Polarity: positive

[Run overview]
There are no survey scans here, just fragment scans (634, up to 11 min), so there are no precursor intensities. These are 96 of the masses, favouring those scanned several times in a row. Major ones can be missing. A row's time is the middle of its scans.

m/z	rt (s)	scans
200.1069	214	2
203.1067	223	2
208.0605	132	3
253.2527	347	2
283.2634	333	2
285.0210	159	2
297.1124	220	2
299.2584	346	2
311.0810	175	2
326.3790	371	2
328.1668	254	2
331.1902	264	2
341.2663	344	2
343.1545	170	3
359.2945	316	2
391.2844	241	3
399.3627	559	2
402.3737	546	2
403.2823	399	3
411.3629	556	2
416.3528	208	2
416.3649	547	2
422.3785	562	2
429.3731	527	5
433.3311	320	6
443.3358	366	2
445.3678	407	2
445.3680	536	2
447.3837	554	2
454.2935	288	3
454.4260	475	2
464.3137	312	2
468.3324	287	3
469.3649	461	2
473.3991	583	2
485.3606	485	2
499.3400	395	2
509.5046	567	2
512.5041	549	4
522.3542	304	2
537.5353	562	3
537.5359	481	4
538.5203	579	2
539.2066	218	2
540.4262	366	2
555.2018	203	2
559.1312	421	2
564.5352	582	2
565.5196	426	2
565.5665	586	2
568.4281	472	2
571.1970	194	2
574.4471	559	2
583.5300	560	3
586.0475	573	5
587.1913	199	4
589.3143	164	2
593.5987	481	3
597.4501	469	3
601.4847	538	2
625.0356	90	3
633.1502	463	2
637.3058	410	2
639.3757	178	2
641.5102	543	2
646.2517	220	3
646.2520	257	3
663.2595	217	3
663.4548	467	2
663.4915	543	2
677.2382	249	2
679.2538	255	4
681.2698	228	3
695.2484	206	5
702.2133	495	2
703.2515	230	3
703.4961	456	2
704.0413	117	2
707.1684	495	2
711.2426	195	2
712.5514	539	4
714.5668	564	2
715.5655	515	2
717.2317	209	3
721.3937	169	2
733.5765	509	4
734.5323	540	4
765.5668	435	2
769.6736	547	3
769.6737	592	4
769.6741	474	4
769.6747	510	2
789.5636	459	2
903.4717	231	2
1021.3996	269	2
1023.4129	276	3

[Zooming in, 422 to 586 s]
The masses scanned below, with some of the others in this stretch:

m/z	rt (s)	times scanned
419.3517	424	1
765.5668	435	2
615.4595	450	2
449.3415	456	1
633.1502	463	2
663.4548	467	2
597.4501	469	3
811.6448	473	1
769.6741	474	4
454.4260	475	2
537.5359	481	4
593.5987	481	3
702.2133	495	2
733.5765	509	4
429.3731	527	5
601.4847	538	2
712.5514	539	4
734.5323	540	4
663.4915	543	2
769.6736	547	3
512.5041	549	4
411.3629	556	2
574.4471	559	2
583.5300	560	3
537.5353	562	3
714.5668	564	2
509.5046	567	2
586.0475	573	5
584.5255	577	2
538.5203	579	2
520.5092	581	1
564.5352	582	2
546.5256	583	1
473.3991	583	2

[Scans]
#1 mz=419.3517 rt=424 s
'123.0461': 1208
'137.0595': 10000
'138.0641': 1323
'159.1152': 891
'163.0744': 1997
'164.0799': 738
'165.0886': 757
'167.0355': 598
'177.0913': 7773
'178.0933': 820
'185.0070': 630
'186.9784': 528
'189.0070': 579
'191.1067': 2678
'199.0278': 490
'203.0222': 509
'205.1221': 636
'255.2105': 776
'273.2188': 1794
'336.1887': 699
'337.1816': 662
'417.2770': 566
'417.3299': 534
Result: Tentative composition C27H47O3+. Another ion of the same compound would help confirm this.
Peaks:
- m/z 137.0595 C8H9O2+
- m/z 177.0913 C11H13O2+
- m/z 191.1067 C12H15O2+
- m/z 205.1221 C13H17O2+

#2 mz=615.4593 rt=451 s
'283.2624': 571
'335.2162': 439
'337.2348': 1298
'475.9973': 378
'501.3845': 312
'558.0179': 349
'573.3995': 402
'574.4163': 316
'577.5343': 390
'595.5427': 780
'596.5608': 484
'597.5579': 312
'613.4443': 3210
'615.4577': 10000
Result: Tentative composition C36H64NaO6+.

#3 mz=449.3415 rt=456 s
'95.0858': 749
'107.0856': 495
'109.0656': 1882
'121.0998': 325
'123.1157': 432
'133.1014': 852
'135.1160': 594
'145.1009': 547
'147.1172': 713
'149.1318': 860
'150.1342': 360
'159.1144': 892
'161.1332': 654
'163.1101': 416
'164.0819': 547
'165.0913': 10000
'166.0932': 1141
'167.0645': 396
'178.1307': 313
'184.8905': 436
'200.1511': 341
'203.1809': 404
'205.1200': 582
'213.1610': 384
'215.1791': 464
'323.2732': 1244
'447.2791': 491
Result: Ranked ion formulas (unconfirmed): C31H45O2+, score 0.75. Assuming C31H45O2+: assigned product ions: 323.2732 C24H35+, 215.1791 C16H23+, 165.0913 C10H13O2+, 161.1332 C12H17+, 149.1318 C11H17+, 147.1172 C11H15+, 145.1009 C11H13+, 135.1160 C10H15+, 133.1014 C10H13+, 109.0656 C7H9O+, 107.0856 C8H11+, 95.0858 C7H11+.

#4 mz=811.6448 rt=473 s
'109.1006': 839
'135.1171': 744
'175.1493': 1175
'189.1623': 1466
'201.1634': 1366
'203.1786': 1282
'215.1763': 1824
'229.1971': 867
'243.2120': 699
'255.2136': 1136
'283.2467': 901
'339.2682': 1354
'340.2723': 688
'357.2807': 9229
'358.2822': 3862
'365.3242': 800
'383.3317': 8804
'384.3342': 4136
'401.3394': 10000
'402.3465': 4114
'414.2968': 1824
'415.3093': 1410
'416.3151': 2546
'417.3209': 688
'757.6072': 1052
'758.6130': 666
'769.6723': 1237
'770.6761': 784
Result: Low-mass fragments fit 135.1171 C10H15+.

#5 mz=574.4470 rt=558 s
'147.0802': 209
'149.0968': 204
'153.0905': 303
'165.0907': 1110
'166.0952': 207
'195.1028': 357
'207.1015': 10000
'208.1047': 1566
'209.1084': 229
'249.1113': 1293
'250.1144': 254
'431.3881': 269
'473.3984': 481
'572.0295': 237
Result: Likely formula C35H56O5 ([M+NH4]+, ion C35H60NO5+).
Peaks:
- m/z 165.0907 C10H13O2+
- m/z 207.1015 C12H15O3+
- m/z 473.3984 C31H53O3+

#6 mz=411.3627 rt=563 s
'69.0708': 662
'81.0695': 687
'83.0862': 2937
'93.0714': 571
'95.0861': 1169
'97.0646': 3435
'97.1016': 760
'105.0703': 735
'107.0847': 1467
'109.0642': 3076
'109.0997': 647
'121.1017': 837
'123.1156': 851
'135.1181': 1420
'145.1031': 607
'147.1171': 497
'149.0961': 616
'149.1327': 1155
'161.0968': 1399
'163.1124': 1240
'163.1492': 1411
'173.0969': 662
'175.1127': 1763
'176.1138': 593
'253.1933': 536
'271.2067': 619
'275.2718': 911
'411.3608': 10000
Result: The ion is C29H47O+. Likely class: Steroids and steroid derivatives.
Peaks:
- m/z 69.0708 C5H9+
- m/z 81.0695 C6H9+
- m/z 83.0862 C6H11+
- m/z 95.0861 C7H11+
- m/z 97.0646 C6H9O+
- m/z 97.1016 C7H13+
- m/z 105.0703 C8H9+
- m/z 107.0847 C8H11+
- m/z 109.0642 C7H9O+
- m/z 121.1017 C9H13+
- m/z 147.1171 C11H15+
- m/z 149.0961 C10H13O+
- m/z 149.1327 C11H17+
- m/z 161.0968 C11H13O+
- m/z 163.1124 C11H15O+
- m/z 163.1492 C12H19+
- m/z 173.0969 C12H13O+
- m/z 175.1127 C12H15O+
- m/z 271.2067 C19H27O+
- m/z 411.3608 precursor
Chance of each structure for C29H46O [M+H]+:
- Stigmasta-4,22-dien-3-one, CCC(C=CC(C)C1CCC2C3CCC4=CC(=O)CCC4(C)C3CCC12C)C(C)C, p=49%
- none of these, p=51%

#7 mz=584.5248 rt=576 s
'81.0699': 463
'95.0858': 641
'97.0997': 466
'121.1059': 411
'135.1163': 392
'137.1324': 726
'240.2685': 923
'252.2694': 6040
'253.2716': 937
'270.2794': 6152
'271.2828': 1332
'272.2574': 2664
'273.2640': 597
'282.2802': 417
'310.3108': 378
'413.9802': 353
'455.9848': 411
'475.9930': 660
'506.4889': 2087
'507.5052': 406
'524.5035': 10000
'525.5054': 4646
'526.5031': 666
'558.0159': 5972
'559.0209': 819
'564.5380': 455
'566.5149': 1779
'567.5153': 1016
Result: Likely formula C35H69NO5 ([M+H]+, ion C35H70NO5+).
Peaks:
- m/z 81.0699 C6H9+
- m/z 95.0858 C7H11+
- m/z 137.1324 C10H17+
- m/z 240.2685 C16H34N+
- m/z 252.2694 C17H34N+
- m/z 270.2794 C17H36NO+
- m/z 282.2802 C18H36NO+
- m/z 524.5035 C33H66NO3+ (C2H4O2 lost)
- m/z 566.5149 C35H68NO4+ (H2O lost)

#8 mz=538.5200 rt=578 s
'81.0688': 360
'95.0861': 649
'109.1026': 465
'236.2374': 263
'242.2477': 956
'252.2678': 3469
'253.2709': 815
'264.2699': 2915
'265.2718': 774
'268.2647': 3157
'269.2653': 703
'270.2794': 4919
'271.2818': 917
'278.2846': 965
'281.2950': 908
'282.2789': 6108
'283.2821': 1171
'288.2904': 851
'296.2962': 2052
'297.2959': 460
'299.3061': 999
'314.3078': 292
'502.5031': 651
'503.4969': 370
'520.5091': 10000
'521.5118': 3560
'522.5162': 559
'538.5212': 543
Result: Likely formula C34H67NO3 ([M+H]+, ion C34H68NO3+). Likely class: Sphingolipids.
Peaks:
- m/z 95.0861 C7H11+
- m/z 242.2477 C15H32NO+
- m/z 252.2678 C17H34N+
- m/z 268.2647 C17H34NO+
- m/z 270.2794 C17H36NO+
- m/z 278.2846 C19H36N+
- m/z 282.2789 C18H36NO+
- m/z 288.2904 C17H38NO2+
- m/z 520.5091 C34H66NO2+ (H2O lost)
- m/z 538.5212 precursor

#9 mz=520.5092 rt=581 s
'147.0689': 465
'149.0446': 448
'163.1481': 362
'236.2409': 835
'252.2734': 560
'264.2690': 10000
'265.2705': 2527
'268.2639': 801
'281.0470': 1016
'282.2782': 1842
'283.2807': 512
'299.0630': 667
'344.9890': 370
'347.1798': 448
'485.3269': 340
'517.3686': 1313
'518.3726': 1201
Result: Appears at about the same time as scan 8, and together they fit one molecule, C34H67NO3, as [M+H]+ there and [M+H-H2O]+ here. That would make the ion C34H66NO2+.
Peaks:
- m/z 264.2690 C18H34N+
- m/z 268.2639 C17H34NO+

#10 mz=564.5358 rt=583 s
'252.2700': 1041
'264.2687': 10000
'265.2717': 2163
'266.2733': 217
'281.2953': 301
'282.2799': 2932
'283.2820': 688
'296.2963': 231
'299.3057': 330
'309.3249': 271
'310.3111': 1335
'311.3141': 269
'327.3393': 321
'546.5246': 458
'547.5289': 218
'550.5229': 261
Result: The fragments point to ceramide: Cer 18:1;O2/18:1, C36H69NO3, [M+H]+. Double-bond positions are not determined.
Peaks:
- m/z 264.2687 C18H34N+
- m/z 282.2799 C18H36NO+
- m/z 310.3111 C20H40NO+
- m/z 546.5246 C36H68NO2+ (H2O lost)

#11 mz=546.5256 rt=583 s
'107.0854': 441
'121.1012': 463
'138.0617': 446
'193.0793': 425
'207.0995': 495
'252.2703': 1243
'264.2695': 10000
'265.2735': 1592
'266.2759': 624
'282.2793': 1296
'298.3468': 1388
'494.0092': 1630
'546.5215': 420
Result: Comes out with scan 10, and together they fit one molecule, C36H69NO3, as [M+H]+ there and [M+H-H2O]+ here. Fragments are those of a ceramide. Mass fits Cer 18:1;O2/18:1, C36H69NO3, as [M+H-H2O]+. Double-bond positions are not determined.
Peaks:
- m/z 107.0854 C8H11+
- m/z 121.1012 C9H13+
- m/z 264.2695 C18H34N+
- m/z 282.2793 C18H36NO+
- m/z 298.3468 C20H44N+
- m/z 546.5215 precursor

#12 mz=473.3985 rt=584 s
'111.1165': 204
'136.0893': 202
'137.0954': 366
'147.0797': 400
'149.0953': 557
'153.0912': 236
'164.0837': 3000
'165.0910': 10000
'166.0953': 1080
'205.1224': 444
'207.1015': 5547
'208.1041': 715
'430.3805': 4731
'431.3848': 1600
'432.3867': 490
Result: [M+H]+ of C31H52O3: alpha-TOCHOPHERYL ACETATE, CC(=O)Oc1c(C)c(C)c2c(c1C)CCC(C)(CCCC(C)CCCC(C)CCCC(C)C)O2, or an isomer much like it. Likely class: Prenol lipids.
Peaks:
- m/z 149.0953 C10H13O+
- m/z 164.0837 C10H12O2+•
- m/z 165.0910 C10H13O2+
- m/z 205.1224 C13H17O2+
- m/z 207.1015 C12H15O3+
- m/z 430.3805 C29H50O2+•
Chance of each structure for C31H52O3 [M+H]+:
- alpha-TOCHOPHERYL ACETATE, CC(=O)Oc1c(C)c(C)c2c(c1C)CCC(C)(CCCC(C)CCCC(C)CCCC(C)C)O2, p=40%
- Cc1c(C)c2c(c(C)c1OCC=O)CCC(C)(CCCC(C)CCCC(C)CCCC(C)C)O2, p=13%
- CCC1COc2c(C)c(C)c(OC(C)=O)c(C)c2C1CCC(C)CCCC(C)CCCC(C)C, p=9%
- CC(=O)Oc1c(C)c(C)c2c(c1C)CC(C)(C)C(CCC(C)CCCC(C)CCCC(C)C)O2, p=6%
- none of these, p=32%

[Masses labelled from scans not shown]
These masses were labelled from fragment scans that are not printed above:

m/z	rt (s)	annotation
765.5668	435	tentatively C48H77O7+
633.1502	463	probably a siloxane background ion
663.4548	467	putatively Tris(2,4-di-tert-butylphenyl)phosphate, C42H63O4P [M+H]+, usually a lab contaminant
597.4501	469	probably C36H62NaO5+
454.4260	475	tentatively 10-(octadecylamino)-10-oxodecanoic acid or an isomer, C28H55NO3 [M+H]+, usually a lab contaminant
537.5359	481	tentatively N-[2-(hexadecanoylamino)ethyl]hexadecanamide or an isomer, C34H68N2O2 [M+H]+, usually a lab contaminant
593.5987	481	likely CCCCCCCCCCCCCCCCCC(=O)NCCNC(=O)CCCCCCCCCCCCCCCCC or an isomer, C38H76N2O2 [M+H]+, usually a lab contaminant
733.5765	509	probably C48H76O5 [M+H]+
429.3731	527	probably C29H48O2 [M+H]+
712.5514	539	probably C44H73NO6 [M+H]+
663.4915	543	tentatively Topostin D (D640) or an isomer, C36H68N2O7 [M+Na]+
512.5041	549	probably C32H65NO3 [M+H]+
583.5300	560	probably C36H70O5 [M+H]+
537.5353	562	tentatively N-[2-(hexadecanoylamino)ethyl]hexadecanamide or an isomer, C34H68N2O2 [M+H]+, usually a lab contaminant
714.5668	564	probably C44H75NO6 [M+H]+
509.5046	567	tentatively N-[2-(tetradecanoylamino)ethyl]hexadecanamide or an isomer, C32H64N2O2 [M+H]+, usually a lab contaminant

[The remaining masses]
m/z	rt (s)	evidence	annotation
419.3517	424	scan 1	tentatively C27H47O3+
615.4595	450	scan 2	tentatively C36H64NaO6+
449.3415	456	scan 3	unlabelled
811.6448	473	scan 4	unlabelled
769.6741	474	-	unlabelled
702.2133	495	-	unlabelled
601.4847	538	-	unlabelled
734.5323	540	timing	probably [M+Na]+ of the molecule that gives 712.5514 (C44H73NO6)
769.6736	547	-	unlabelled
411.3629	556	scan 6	C29H47O+
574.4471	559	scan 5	probably C35H56O5 [M+NH4]+
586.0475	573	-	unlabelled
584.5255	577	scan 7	probably C35H69NO5 [M+H]+
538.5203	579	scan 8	probably C34H67NO3 [M+H]+
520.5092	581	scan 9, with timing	probably [M+H-H2O]+ of the molecule that gives 538.5203 (C34H67NO3)
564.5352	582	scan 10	Cer 18:1;O2/18:1, C36H69NO3 [M+H]+
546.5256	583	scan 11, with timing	probably [M+H-H2O]+ of the molecule that gives 564.5352 (Cer 18:1;O2/18:1)
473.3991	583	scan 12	alpha-TOCHOPHERYL ACETATE or an isomer, C31H52O3 [M+H]+

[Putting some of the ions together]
- At 539 s, 2 masses probably come from one molecule, C44H73NO6: 712.5514 [M+H]+ and 734.5323 [M+Na]+.
- At 579 s, 2 masses probably come from one molecule, C34H67NO3: 538.5203 [M+H]+ and 520.5092 [M+H-H2O]+.
- At 582 s, 2 masses probably come from one molecule, Cer 18:1;O2/18:1 (C36H69NO3): 564.5352 [M+H]+ and 546.5256 [M+H-H2O]+.